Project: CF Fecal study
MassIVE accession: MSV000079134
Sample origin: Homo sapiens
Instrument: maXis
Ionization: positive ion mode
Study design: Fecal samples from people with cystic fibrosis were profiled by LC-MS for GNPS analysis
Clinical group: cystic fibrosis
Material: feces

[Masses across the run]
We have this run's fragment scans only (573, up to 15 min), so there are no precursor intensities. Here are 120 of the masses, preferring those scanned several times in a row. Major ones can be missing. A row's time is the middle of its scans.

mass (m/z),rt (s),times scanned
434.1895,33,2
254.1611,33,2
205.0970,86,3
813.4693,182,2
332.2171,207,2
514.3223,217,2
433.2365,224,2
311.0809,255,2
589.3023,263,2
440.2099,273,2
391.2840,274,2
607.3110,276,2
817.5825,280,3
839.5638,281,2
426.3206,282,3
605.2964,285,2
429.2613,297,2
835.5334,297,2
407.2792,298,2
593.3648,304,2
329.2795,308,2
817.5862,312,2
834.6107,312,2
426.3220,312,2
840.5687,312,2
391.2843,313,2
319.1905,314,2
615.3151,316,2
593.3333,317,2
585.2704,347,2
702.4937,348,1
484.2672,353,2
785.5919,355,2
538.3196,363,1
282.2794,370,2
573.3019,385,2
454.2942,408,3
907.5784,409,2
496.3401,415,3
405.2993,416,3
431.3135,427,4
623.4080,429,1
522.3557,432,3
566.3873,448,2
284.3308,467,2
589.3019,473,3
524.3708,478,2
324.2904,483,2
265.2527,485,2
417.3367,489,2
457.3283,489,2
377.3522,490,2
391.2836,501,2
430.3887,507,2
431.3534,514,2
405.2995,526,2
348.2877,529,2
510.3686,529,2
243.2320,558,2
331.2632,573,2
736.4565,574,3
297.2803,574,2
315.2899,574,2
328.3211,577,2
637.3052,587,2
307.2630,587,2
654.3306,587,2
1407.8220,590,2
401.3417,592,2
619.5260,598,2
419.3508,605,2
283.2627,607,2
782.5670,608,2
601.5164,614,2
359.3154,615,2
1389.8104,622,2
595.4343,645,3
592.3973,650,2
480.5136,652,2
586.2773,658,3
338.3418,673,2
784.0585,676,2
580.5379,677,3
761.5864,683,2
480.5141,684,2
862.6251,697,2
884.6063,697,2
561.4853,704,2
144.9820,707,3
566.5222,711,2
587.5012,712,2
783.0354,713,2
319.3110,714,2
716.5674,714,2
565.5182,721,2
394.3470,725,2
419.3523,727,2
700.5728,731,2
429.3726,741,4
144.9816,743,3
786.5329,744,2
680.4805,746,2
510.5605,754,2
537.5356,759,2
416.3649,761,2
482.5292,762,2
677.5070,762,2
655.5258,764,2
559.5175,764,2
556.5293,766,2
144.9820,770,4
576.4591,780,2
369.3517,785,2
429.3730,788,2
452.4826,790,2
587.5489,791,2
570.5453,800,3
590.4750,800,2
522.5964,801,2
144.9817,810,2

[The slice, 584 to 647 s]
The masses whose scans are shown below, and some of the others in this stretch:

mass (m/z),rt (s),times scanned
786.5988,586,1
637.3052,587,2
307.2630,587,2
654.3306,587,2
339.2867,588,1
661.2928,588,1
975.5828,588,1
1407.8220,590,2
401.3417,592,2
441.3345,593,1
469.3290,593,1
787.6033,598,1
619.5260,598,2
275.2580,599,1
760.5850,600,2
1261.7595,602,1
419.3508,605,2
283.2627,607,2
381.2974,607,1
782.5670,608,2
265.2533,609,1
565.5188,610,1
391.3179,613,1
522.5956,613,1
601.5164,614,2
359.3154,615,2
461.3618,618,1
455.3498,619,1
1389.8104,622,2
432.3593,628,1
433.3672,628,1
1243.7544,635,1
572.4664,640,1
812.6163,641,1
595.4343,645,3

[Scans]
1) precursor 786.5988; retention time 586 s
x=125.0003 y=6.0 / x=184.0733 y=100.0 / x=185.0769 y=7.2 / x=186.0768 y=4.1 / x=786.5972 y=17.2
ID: Composition C44H85NO8P+; not identified further. (p = 1.00)

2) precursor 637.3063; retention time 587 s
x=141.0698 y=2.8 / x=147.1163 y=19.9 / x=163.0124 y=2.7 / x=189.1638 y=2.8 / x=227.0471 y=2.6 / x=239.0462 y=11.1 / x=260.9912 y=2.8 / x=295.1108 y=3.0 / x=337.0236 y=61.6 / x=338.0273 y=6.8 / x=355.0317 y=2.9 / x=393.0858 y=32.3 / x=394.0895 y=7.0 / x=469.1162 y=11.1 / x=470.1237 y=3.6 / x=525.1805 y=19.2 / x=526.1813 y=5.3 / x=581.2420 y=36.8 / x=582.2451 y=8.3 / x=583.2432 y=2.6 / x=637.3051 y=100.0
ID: Losses from the precursor: C4H8 to 581.2420. Ion formula probably C33H51O8P2+. (p = 0.58).
Candidates for C33H50O8P2 [M+H]+, with the chance of each: CC(C)(C)c1ccc(OP2(=O)OCC3(CO2)COP(=O)(Oc2ccc(C(C)(C)C)cc2C(C)(C)C)OC3)c(C(C)(C)C)c1 0.47 | something else 0.53

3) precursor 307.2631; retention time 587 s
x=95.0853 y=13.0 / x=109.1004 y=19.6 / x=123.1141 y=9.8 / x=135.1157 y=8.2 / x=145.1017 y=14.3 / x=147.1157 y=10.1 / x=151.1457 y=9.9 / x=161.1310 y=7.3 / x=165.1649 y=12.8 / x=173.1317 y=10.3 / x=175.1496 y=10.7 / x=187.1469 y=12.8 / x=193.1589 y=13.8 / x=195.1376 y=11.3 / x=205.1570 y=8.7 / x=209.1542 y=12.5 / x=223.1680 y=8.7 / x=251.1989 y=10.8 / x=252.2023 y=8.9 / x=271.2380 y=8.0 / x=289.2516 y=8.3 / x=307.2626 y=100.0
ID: Losses from the precursor: H2O to 289.2516, C4H8 to 251.1989. Composition C20H35O2+; not identified further.

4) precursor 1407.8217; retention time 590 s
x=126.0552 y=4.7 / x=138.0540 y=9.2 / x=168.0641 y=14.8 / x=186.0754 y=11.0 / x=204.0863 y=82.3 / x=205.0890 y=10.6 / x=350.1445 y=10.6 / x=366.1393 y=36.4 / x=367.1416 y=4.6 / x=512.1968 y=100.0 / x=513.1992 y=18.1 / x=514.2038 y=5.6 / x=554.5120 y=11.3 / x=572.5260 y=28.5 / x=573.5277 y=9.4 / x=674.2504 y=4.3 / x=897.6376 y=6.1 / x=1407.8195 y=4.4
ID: Ion C66H123N2O29+, likely [M+H]+ of C66H122N2O29; structure open. (p = 0.82)

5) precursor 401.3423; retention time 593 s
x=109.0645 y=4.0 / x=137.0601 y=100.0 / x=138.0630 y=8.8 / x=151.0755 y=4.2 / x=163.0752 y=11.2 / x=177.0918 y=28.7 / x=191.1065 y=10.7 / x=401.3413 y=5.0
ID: Composition C27H45O2+; not identified further. (p = 0.99) Class: Prenol lipids.

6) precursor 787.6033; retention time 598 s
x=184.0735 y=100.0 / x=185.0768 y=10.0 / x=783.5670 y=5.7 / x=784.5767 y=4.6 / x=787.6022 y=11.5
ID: Composition C44H85NO8P+; not identified further. The selected precursor is its M+1 isotope peak. (p = 0.97)

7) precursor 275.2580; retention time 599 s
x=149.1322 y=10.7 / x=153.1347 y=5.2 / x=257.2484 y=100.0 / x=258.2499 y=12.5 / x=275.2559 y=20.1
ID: Composition C16H35O3+; not identified further. (p = 0.91)

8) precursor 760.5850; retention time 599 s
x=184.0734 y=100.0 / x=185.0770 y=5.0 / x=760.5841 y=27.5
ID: Ion C42H83NO8P+, likely [M+H]+ of C42H82NO8P; structure open. (p = 0.98)

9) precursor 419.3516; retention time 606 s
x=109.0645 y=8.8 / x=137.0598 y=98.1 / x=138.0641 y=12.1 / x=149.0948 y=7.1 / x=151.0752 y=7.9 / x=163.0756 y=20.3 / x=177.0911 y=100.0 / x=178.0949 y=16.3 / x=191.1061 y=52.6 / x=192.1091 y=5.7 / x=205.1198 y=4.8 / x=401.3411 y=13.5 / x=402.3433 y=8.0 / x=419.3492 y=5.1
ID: Composition C27H47O3+; not identified further. (p = 1.00) Class: Prenol lipids.

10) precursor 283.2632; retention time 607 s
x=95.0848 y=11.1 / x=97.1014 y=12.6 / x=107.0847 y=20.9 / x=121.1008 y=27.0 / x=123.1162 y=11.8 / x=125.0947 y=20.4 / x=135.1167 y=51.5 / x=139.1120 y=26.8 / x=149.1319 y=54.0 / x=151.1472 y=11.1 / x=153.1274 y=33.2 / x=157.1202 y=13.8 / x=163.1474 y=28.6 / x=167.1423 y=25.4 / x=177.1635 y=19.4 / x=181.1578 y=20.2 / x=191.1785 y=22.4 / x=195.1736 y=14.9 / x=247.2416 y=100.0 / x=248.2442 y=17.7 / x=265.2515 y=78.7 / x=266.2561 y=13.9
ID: Composition C18H35O2+; not identified further. (p = 1.00)

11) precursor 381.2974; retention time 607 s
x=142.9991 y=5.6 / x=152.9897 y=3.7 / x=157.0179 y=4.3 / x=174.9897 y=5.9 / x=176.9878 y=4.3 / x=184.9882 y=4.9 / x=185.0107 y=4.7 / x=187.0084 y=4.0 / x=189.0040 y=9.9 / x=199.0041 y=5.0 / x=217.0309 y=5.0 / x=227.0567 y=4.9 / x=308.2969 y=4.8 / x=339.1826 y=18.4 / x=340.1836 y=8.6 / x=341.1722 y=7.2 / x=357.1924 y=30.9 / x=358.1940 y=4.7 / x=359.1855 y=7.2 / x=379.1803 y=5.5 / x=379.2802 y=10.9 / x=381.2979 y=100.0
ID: Ion formula probably C21H42NaO4+. A better scan would help confirm this.

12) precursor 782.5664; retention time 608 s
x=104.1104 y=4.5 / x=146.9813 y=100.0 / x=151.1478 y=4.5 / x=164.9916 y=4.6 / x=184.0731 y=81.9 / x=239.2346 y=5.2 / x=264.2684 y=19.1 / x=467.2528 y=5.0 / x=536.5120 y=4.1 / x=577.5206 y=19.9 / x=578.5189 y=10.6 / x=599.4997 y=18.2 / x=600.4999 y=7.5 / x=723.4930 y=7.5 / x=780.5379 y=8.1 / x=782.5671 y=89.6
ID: Composition C42H82NNaO8P+; not identified further. (p = 0.97)

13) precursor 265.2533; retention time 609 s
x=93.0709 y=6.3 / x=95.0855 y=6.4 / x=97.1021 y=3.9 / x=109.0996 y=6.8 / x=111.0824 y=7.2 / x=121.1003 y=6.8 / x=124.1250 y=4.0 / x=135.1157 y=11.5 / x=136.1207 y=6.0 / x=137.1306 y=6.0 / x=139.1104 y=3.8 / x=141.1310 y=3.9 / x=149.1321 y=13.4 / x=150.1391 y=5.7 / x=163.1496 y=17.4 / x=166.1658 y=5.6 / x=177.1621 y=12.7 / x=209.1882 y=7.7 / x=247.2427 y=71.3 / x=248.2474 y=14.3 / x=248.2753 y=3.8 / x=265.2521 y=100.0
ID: Losses from the precursor: H2O to 247.2427. Composition C18H33O+; not identified further. A better scan would help confirm this. (p = 0.98)

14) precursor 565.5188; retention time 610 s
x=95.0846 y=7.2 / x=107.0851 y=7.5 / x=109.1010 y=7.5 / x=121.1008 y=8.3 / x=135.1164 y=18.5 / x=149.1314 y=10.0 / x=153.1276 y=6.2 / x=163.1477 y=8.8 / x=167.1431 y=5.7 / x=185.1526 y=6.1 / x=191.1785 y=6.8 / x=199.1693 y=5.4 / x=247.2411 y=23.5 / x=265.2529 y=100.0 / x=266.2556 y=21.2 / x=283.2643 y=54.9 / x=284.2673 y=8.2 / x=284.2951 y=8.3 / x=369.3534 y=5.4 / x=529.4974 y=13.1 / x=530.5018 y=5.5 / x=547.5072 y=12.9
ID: Composition C36H69O4+; not identified further. (p = 1.00)

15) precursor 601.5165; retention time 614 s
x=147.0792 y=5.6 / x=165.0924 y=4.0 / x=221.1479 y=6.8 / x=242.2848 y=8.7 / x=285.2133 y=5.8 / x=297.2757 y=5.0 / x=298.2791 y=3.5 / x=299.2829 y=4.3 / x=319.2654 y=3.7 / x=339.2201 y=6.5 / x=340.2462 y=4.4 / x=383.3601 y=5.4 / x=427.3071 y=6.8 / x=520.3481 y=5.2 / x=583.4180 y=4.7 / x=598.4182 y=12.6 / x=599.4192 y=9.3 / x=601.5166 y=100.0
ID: Ion formula probably C37H70NaO4+. This ion alone may not settle the call.

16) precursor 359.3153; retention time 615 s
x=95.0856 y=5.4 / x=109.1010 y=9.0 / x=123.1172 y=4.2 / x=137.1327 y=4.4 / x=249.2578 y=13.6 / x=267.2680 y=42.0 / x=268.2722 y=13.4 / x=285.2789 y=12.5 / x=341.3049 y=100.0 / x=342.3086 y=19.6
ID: Losses from the precursor: H2O to 341.3049. Tentatively the lipid MG 18:0 (C21H42O4, [M+H]+). (p = 0.67)

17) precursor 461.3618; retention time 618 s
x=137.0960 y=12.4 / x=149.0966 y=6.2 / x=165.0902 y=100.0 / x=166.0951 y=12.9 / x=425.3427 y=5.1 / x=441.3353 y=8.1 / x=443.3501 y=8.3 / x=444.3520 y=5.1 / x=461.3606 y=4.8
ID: Ion formula probably C29H49O4+. (p = 0.85) Class: Prenol lipids.

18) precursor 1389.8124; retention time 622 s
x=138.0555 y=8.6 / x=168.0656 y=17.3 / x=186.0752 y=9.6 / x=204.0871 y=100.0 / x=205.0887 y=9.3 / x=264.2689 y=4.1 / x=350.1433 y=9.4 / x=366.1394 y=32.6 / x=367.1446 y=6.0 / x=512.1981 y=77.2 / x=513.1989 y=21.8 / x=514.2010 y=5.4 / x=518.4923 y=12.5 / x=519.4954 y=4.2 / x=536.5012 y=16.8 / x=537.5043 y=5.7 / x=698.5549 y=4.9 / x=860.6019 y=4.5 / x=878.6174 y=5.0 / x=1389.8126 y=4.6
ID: [M+H]+ of C66H120N2O28; a weak lead is Fuc-GA1 t18:0/16:1, CCCCCCC=CCCCCCCCC(=O)NC(COC1OC(CO)C(OC2OC(CO)C(OC3OC(CO)C(O)C(OC4OC(CO)C(O)C(O)C4OC4OC(C)C(O)C(O)C4O)C3NC(C)=O)C(O)C2O)C(O)C1O)C(O)C(O)CCCCCCCCCCCCCC or something close to it. (p = 0.52).
Candidates for C66H120N2O28 [M+H]+, with the chance of each: Fuc-GA1 t18:0/16:1, CCCCCCC=CCCCCCCCC(=O)NC(COC1OC(CO)C(OC2OC(CO)C(OC3OC(CO)C(O)C(OC4OC(CO)C(O)C(O)C4OC4OC(C)C(O)C(O)C4O)C3NC(C)=O)C(O)C2O)C(O)C1O)C(O)C(O)CCCCCCCCCCCCCC 0.15 | something else 0.85

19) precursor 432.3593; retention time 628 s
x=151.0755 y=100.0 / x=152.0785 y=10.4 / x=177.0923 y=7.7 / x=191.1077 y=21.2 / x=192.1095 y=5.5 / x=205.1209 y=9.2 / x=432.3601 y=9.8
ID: Ranked ion formulas (unconfirmed): C26H46N3O2+ 0.16. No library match.

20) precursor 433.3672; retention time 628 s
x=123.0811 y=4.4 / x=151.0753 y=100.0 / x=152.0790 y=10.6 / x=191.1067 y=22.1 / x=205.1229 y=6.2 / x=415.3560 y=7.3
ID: Ion C28H49O3+, likely [M+H]+ of C28H48O3; structure open. (p = 0.96)

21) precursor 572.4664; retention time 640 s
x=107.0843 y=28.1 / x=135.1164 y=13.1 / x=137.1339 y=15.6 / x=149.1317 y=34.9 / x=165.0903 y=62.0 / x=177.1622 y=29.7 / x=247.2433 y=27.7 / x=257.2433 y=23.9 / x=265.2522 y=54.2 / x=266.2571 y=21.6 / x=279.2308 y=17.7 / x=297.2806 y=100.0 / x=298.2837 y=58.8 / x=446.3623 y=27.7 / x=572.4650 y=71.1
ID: Small ions: 149.1317 C11H17+, 135.1164 C10H15+. No formula scored well. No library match.

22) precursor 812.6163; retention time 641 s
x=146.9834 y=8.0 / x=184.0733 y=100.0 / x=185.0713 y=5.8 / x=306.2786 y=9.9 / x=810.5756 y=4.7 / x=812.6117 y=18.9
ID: Lipid PC 38:3 (C46H86NO8P, [M+H]+); chains and positions are not fixed. (p = 0.94)

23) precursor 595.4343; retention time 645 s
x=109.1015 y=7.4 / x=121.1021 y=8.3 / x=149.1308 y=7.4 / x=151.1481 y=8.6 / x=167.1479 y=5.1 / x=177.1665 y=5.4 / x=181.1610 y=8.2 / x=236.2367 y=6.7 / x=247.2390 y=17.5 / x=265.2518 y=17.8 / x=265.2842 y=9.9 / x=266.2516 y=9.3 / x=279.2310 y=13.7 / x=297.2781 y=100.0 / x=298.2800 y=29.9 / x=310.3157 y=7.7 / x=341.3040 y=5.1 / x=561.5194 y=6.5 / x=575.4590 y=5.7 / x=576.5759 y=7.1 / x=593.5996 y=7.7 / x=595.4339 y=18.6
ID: Small ions: 151.1481 C11H19+, 109.1015 C8H13+. No formula scored well. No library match.

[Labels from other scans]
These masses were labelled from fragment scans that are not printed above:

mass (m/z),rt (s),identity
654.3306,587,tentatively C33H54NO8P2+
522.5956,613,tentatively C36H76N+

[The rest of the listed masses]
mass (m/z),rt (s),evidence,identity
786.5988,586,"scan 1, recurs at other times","C44H85NO8P+ (perhaps background, or a peak's tail)"
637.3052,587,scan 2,tentatively C33H51O8P2+
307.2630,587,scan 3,probably C20H35O2+
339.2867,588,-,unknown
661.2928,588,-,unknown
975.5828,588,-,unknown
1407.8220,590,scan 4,probably C66H122N2O29 [M+H]+
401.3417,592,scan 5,C27H45O2+
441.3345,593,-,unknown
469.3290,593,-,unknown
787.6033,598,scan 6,perhaps an isotope peak of C44H85NO8P+
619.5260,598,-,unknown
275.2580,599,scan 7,C16H35O3+
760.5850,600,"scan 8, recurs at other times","probably C42H82NO8P [M+H]+ (perhaps background, or a peak's tail)"
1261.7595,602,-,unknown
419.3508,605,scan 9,C27H47O3+
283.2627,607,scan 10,C18H35O2+
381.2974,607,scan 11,tentatively C21H42NaO4+
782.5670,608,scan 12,C42H82NNaO8P+
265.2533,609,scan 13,probably C18H33O+
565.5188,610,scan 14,C36H69O4+
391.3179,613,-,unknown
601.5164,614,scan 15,tentatively C37H70NaO4+
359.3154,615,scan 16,"tentatively MG 18:0, C21H42O4 [M+H]+"
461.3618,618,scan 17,tentatively C29H49O4+
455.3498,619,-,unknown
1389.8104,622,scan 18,"tentatively Fuc-GA1 t18:0/16:1 or an isomer, C66H120N2O28 [M+H]+"
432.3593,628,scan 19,unknown
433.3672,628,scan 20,probably C28H48O3 [M+H]+
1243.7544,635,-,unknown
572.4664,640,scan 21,unknown
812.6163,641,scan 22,"PC 38:3, C46H86NO8P [M+H]+"
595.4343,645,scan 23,unknown